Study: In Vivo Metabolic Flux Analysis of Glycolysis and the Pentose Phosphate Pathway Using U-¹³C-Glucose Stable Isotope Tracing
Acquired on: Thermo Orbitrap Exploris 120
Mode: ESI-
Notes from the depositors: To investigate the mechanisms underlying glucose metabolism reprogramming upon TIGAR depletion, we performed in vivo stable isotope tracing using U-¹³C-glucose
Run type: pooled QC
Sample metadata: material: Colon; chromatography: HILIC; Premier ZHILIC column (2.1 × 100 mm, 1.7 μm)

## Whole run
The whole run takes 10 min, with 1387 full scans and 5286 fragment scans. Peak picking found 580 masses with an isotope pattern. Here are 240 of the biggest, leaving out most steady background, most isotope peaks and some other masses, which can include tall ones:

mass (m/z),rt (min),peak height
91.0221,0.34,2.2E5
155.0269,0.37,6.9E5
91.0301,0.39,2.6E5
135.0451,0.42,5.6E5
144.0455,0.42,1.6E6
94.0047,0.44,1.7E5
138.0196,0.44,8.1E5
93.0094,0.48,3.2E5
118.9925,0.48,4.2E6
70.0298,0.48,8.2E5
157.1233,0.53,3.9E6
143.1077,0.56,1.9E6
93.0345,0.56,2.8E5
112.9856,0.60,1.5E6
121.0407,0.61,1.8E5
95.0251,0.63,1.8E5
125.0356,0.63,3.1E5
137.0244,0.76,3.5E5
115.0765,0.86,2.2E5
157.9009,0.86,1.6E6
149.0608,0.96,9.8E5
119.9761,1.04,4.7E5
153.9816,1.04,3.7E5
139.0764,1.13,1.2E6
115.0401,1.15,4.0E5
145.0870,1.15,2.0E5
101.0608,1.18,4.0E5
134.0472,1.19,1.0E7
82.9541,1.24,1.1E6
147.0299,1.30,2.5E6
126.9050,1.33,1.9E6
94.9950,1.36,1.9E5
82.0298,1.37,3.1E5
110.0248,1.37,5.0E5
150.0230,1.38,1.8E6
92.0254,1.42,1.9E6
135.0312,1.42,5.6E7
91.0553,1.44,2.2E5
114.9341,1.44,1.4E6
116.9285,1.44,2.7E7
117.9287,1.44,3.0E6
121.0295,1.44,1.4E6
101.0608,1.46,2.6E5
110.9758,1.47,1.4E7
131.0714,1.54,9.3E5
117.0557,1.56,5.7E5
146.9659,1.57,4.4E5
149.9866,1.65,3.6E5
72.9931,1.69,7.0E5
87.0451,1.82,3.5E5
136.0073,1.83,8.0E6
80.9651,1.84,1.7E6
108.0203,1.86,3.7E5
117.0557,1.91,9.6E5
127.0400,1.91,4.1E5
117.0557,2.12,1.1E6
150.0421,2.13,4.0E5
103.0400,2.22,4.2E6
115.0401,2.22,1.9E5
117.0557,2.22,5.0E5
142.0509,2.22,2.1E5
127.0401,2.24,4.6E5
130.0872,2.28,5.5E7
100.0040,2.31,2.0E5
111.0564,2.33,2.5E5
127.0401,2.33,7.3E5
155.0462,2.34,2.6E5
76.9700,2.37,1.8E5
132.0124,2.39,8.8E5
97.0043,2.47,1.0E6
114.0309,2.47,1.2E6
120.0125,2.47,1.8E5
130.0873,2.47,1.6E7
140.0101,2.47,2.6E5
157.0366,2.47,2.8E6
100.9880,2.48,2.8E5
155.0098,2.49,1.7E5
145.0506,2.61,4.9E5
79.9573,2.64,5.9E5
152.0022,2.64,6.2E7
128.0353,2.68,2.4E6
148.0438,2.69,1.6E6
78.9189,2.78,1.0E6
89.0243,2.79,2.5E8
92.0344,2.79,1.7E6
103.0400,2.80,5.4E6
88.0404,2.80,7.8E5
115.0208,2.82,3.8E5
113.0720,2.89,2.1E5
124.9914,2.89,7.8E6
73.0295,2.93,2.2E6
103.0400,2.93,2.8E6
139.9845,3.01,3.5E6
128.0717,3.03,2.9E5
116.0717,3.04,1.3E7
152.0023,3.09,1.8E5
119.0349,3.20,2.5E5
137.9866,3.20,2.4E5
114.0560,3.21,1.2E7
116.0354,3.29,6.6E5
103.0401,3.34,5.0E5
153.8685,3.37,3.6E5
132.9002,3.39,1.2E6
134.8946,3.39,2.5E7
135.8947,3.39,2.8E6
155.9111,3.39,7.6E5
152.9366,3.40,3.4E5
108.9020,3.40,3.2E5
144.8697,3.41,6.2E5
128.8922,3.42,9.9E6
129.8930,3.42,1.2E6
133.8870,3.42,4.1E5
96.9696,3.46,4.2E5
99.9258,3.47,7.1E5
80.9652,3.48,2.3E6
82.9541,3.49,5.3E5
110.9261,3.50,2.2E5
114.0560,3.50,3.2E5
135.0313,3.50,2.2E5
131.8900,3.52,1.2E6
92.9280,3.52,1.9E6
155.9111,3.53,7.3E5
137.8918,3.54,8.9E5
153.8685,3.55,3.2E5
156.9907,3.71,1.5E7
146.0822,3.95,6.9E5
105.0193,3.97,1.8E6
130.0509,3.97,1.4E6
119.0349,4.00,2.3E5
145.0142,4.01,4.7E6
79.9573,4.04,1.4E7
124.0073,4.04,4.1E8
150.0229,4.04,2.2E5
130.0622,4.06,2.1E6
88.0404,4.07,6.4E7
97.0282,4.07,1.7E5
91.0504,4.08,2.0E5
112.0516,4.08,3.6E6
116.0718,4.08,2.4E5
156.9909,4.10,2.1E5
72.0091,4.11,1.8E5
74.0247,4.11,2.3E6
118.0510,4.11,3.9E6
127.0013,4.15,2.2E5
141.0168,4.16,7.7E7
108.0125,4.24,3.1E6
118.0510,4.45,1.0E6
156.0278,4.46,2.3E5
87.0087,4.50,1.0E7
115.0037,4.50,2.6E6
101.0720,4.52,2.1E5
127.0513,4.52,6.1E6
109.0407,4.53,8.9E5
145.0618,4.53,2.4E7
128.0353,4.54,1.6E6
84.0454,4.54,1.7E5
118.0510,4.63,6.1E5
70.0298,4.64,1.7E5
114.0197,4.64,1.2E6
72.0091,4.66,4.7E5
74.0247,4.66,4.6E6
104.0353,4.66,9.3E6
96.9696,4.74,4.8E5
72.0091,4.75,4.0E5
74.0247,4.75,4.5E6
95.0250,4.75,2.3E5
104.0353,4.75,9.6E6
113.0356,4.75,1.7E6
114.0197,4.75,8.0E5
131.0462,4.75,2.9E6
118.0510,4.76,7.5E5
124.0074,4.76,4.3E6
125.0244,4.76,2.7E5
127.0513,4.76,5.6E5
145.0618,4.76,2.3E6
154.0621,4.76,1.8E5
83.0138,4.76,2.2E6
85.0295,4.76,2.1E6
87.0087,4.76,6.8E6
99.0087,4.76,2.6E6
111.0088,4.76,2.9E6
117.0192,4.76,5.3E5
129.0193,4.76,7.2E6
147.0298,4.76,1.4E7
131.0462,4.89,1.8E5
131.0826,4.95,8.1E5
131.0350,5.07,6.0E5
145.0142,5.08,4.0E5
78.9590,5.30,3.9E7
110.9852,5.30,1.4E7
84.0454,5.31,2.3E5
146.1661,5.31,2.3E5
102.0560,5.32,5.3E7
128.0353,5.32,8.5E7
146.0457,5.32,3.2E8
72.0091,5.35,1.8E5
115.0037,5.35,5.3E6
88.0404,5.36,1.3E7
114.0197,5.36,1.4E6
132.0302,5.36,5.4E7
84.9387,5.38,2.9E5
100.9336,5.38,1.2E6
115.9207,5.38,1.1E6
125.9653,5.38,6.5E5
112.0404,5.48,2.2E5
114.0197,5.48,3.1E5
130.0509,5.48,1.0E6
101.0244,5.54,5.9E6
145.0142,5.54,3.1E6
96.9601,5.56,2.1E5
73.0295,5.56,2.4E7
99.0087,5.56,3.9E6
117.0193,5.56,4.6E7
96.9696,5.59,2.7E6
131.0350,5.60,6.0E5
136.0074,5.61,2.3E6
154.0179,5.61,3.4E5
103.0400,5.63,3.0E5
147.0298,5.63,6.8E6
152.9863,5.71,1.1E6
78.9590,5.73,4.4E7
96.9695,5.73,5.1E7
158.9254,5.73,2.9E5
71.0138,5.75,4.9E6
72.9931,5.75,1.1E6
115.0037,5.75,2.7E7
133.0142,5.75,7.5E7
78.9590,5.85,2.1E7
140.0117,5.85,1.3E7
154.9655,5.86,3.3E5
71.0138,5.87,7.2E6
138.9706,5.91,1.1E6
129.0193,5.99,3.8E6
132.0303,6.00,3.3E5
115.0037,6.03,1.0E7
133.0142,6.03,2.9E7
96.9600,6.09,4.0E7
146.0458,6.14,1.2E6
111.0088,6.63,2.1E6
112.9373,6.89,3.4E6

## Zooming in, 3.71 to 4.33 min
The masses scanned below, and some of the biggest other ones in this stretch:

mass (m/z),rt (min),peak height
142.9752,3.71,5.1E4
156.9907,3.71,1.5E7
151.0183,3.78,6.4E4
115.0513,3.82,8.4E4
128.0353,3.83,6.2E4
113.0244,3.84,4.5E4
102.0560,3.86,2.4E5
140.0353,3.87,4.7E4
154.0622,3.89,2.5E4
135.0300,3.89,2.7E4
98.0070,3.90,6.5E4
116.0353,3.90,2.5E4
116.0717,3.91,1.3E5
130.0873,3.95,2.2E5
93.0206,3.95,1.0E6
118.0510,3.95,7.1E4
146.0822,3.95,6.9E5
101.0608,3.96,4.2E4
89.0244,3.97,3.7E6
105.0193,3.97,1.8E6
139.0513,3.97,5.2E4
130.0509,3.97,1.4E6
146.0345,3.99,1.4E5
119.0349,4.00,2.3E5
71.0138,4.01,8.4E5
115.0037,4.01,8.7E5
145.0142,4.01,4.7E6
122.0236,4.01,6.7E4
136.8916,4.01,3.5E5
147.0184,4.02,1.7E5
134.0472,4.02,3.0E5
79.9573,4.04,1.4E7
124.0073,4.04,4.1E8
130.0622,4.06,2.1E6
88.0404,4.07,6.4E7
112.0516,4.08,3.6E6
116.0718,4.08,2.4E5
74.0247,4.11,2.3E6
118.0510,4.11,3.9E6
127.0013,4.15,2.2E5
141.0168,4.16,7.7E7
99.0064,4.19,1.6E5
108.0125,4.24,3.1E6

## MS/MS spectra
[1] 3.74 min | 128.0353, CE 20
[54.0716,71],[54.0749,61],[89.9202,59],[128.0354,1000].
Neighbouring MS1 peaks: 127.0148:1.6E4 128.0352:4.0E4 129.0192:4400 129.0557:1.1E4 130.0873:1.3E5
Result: Ion formula C5H6NO3-; adduct and structure open. A better scan would help confirm this.

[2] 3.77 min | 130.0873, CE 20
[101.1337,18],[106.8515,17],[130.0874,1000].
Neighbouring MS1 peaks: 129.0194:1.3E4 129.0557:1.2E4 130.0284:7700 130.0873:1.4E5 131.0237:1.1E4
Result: Ion formula C6H12NO2-; adduct and structure open. A better scan would help confirm this.

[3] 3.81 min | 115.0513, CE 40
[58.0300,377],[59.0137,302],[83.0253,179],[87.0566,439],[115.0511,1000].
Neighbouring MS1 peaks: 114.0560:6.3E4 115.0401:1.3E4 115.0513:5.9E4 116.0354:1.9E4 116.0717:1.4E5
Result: Fragments: 87.0566 C3H7N2O-, 58.0300 C2H4NO-. C4H7N2O2-; most likely C4H8N2O2 as [M-H]-. No structure assigned.

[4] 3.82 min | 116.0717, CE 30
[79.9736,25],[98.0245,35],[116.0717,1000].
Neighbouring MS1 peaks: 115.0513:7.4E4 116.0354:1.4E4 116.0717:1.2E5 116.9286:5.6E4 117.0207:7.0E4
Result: Ion formula C5H10NO2-; adduct and structure open. A better scan would help confirm this.

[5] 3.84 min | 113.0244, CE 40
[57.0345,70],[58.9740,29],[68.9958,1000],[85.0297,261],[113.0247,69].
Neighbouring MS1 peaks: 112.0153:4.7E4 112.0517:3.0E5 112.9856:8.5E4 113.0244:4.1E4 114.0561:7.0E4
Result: C5H5O3-; most likely C5H6O3 as [M-H]-. No structure assigned. Some main peaks are unassigned, so the spectrum may be mixed. The spectrum may be mixed.

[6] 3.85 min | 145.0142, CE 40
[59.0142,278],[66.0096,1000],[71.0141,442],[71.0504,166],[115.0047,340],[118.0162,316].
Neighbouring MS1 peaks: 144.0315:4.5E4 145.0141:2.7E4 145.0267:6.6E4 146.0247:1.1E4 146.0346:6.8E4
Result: Ion formula C5H5O5-; adduct and structure open. The spectrum may be mixed.

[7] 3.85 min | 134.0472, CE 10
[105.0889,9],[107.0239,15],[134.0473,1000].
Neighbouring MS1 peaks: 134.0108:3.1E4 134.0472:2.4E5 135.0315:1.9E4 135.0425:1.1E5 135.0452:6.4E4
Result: Ion formula C5H4N5-; adduct and structure open. A better scan would help confirm this.

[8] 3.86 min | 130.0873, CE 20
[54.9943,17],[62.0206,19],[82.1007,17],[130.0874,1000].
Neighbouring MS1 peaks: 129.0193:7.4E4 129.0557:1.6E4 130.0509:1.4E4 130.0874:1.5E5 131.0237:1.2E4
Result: Tentative composition C6H12NO2-.

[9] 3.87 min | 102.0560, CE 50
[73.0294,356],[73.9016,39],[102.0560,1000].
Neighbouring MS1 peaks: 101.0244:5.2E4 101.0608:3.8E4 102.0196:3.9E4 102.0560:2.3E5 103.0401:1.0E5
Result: C4H8NO2-; most likely C4H9NO2 as [M-H]-. No structure assigned.

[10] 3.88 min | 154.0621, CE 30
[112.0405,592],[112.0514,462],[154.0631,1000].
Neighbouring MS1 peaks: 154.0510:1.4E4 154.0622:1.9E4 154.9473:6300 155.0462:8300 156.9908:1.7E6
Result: Assigned ions: 112.0514 C4H6N3O-, 112.0405 C5H6NO2-. Ion formula C6H8N3O2-; adduct and structure open.

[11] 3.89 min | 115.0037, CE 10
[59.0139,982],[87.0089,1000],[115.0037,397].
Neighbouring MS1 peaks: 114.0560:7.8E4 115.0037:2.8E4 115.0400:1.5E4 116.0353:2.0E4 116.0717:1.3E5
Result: C4H3O4-; most likely C4H4O4 as [M-H]-. No structure assigned. A better scan would help confirm this. The spectrum may be mixed.
Candidates for C4H4O4 [M-H]-, with the chance of each:
0.35 Glycolide, O=C1COC(=O)CO1
0.09 2,3,4-trihydroxycyclobut-2-en-1-one, O=C1C(O)=C(O)C1O
0.56 something else

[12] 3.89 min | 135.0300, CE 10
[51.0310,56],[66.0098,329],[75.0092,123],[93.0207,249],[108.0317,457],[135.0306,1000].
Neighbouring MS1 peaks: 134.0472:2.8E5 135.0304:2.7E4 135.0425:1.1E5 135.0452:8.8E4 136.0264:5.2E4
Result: Ion formula C4H7O5-; adduct and structure open. The spectrum may be mixed.

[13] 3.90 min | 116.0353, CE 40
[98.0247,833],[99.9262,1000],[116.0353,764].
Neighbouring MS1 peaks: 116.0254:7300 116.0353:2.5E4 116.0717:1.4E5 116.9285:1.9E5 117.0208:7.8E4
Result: Ion formula C4H6NO3-; adduct and structure open. A better scan would help confirm this. The spectrum may be mixed.

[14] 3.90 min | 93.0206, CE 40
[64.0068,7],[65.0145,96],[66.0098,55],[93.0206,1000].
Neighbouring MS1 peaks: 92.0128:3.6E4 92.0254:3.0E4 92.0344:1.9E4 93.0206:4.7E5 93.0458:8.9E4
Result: C3HN4-; most likely C3H2N4 as [M-H]-. No structure assigned.

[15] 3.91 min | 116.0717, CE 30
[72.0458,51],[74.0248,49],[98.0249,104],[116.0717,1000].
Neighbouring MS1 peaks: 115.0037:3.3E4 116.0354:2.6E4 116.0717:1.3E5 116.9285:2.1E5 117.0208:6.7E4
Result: Fragment formulas: 74.0248 C2H4NO2-, 72.0458 C3H6NO-. C5H10NO2-; most likely C5H11NO2 as [M-H]-. No structure assigned.

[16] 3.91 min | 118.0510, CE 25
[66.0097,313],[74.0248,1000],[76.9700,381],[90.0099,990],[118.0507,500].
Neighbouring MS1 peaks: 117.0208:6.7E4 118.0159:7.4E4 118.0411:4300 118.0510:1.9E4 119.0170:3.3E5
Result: Ion formula C4H8NO3-; adduct and structure open. The spectrum may be mixed.

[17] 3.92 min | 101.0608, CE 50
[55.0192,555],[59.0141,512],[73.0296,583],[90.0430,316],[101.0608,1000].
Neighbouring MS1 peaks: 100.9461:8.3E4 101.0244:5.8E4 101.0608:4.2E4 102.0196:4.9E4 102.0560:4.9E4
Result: Assigned ions: 73.0296 C3H5O2-, 59.0141 C2H3O2-, 55.0192 C3H3O-. Tentatively Ethyl propionate, CCOC(=O)CC (C5H10O2, [M-H]-). The spectrum may be mixed.
Candidates for C5H10O2 [M-H]-, with the chance of each:
0.62 Ethyl propionate, CCOC(=O)CC
0.04 2-methylbutanoate, CCC(C)C(=O)O
0.34 something else

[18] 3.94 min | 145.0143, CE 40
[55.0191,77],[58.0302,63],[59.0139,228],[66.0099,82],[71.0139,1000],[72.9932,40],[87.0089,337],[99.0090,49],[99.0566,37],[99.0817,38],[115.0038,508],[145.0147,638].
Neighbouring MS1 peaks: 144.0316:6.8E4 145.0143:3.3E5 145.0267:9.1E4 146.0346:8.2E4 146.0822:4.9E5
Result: Ion formula C5H5O5-; adduct and structure open.

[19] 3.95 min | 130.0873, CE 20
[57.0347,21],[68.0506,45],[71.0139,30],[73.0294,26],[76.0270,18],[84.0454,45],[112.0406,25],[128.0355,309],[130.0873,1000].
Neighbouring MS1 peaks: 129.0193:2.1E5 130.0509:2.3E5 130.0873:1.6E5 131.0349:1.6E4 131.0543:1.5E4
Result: Peaks explained: 84.0454 C4H6NO-, 73.0294 C3H5O2-, 71.0139 C3H3O2-, 68.0506 C4H6N-, 57.0347 C3H5O-. Ion formula C6H12NO2-; adduct and structure open. The spectrum may be mixed.

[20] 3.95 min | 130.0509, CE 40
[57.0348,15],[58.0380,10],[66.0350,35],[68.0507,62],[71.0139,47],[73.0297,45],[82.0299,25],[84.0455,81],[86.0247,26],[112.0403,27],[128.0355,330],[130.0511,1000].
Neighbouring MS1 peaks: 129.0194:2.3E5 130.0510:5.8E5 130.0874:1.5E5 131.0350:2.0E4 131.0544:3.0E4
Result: C5H9NO3, seen as [M-H]-. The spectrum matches 4-hydroxyproline, O=C(O)C1CC(O)CN1 (MSI level 2).

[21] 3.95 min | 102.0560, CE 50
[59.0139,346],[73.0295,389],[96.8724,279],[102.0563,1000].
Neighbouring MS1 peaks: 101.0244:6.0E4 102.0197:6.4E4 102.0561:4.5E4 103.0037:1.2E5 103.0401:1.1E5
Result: C4H8NO2-; most likely C4H9NO2 as [M-H]-. No structure assigned. The spectrum may be mixed.

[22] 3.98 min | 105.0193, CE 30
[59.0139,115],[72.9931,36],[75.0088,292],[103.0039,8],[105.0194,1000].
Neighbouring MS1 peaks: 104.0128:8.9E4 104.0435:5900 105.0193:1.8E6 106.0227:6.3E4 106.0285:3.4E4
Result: Fragment formulas: 75.0088 C2H3O3-, 72.9931 C2HO3-, 59.0139 C2H3O2-. Ion formula C3H5O4-; adduct and structure open.

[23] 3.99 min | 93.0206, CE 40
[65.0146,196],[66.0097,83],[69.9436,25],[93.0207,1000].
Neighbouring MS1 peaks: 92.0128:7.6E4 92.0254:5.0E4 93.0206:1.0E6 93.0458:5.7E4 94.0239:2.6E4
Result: C3HN4-; most likely C3H2N4 as [M-H]-. No structure assigned.

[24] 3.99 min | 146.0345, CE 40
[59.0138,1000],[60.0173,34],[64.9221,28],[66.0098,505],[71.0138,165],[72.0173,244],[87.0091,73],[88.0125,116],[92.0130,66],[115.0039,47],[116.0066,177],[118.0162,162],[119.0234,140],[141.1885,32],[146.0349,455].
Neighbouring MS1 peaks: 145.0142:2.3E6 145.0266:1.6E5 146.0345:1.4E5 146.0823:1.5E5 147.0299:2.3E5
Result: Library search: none. Formula: undetermined. By mass alone: 87.0091 C3H3O3-, 71.0138 C3H3O2-. The spectrum may be mixed.

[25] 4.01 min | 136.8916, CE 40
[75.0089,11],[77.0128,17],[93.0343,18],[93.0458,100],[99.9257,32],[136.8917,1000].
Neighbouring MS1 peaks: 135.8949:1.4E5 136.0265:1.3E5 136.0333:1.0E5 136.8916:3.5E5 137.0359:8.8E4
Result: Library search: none. Formula: undetermined.

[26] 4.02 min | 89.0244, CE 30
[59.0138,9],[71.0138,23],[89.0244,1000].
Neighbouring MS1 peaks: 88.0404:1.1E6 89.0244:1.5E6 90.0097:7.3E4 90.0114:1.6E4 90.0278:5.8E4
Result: [M-H]- of C3H6O3; a weak lead is Glyceraldehyde, O=CC(O)CO or something close to it.

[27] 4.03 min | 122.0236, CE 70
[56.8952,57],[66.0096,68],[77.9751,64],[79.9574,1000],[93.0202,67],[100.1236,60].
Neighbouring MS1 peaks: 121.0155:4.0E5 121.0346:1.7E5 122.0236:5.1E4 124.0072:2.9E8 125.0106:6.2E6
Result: Reads as inorganic or metal-containing ion. The spectrum may be mixed.

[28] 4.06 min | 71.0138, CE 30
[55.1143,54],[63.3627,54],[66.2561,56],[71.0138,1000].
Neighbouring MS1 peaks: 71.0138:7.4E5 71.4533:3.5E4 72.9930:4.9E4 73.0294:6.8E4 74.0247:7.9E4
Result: Ion formula C3H3O2-; adduct and structure open. Possibly formed in the source.

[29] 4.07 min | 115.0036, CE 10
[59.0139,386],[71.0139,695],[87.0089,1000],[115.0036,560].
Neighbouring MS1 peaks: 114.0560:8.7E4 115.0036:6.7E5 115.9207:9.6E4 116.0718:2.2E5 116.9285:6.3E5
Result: Assigned product ions: 87.0089 C3H3O3-, 71.0139 C3H3O2-, 59.0139 C2H3O2-. C4H3O4-; most likely C4H4O4 as [M-H]-. No structure assigned.
Candidates for C4H4O4 [M-H]-, with the chance of each:
0.04 2-formyloxyprop-2-enoic acid, C=C(OC=O)C(=O)O
0.04 3,3-dihydroxyfuran-2-one, O=C1OC=CC1(O)O
0.04 Formylpyruvate, O=CCC(=O)C(=O)O
0.88 something else

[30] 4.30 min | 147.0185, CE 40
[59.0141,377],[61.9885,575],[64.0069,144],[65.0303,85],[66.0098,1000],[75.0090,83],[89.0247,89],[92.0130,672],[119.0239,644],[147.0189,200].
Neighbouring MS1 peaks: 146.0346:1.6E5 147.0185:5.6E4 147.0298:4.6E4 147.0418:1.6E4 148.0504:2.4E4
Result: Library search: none. Formula: undetermined. Neutral losses: CO to 119.0239. By mass alone: 89.0247 C3H5O3-, 75.0090 C2H3O3-. The spectrum may be mixed.

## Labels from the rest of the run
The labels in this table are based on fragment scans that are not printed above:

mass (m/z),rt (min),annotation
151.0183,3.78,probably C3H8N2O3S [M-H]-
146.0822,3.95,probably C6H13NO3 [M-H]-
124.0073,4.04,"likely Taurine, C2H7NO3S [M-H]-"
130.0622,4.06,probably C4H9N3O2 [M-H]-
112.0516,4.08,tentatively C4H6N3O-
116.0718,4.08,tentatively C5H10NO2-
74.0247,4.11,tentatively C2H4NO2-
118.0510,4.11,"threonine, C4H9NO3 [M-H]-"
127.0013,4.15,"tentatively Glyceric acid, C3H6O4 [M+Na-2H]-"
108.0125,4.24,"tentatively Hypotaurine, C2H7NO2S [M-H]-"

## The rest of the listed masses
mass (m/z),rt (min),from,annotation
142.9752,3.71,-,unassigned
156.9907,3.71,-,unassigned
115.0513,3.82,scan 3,probably C4H8N2O2 [M-H]-
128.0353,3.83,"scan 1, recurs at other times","probably C5H6NO3- (perhaps background, or a peak's tail)"
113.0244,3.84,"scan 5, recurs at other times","probably C5H6O3 [M-H]- (the spectrum may be mixed) (perhaps background, or a peak's tail)"
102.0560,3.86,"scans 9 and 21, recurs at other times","probably C4H9NO2 [M-H]- (perhaps background, or a peak's tail)"
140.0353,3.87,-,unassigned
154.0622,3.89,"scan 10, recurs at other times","C6H8N3O2- (perhaps background, or a peak's tail)"
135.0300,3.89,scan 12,probably C4H7O5- (the spectrum may be mixed)
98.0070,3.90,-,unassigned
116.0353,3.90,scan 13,probably C4H6NO3- (the spectrum may be mixed)
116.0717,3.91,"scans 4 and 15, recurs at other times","probably C5H11NO2 [M-H]- (perhaps background, or a peak's tail)"
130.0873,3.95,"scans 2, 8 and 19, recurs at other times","probably C6H12NO2- (perhaps background, or a peak's tail)"
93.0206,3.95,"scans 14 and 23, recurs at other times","probably C3H2N4 [M-H]- (perhaps background, or a peak's tail)"
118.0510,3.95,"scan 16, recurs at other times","probably C4H8NO3- (the spectrum may be mixed) (perhaps background, or a peak's tail)"
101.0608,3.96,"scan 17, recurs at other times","tentatively Ethyl propionate, C5H10O2 [M-H]- (the spectrum may be mixed) (perhaps background, or a peak's tail)"
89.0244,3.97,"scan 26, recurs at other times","tentatively Glyceraldehyde or an isomer, C3H6O3 [M-H]- (perhaps background, or a peak's tail)"
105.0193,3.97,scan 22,C3H5O4-
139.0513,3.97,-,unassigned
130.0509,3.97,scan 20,"putatively 4-hydroxyproline, C5H9NO3 [M-H]-"
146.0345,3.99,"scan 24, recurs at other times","unassigned (perhaps background, or a peak's tail)"
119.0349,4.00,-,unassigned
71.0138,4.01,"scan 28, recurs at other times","probably C3H3O2- (perhaps background, or a peak's tail)"
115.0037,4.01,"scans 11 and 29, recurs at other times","probably C4H4O4 [M-H]- (the spectrum may be mixed) (perhaps background, or a peak's tail)"
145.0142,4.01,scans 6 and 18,probably C5H5O5- (the spectrum may be mixed)
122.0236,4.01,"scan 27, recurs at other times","probably an inorganic or metal-containing ion (perhaps background, or a peak's tail)"
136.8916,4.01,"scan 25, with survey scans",probably an isotope peak of 134.8946
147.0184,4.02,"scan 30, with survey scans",probably an isotope peak of 145.0142
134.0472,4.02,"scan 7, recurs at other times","probably C5H4N5- (perhaps background, or a peak's tail)"
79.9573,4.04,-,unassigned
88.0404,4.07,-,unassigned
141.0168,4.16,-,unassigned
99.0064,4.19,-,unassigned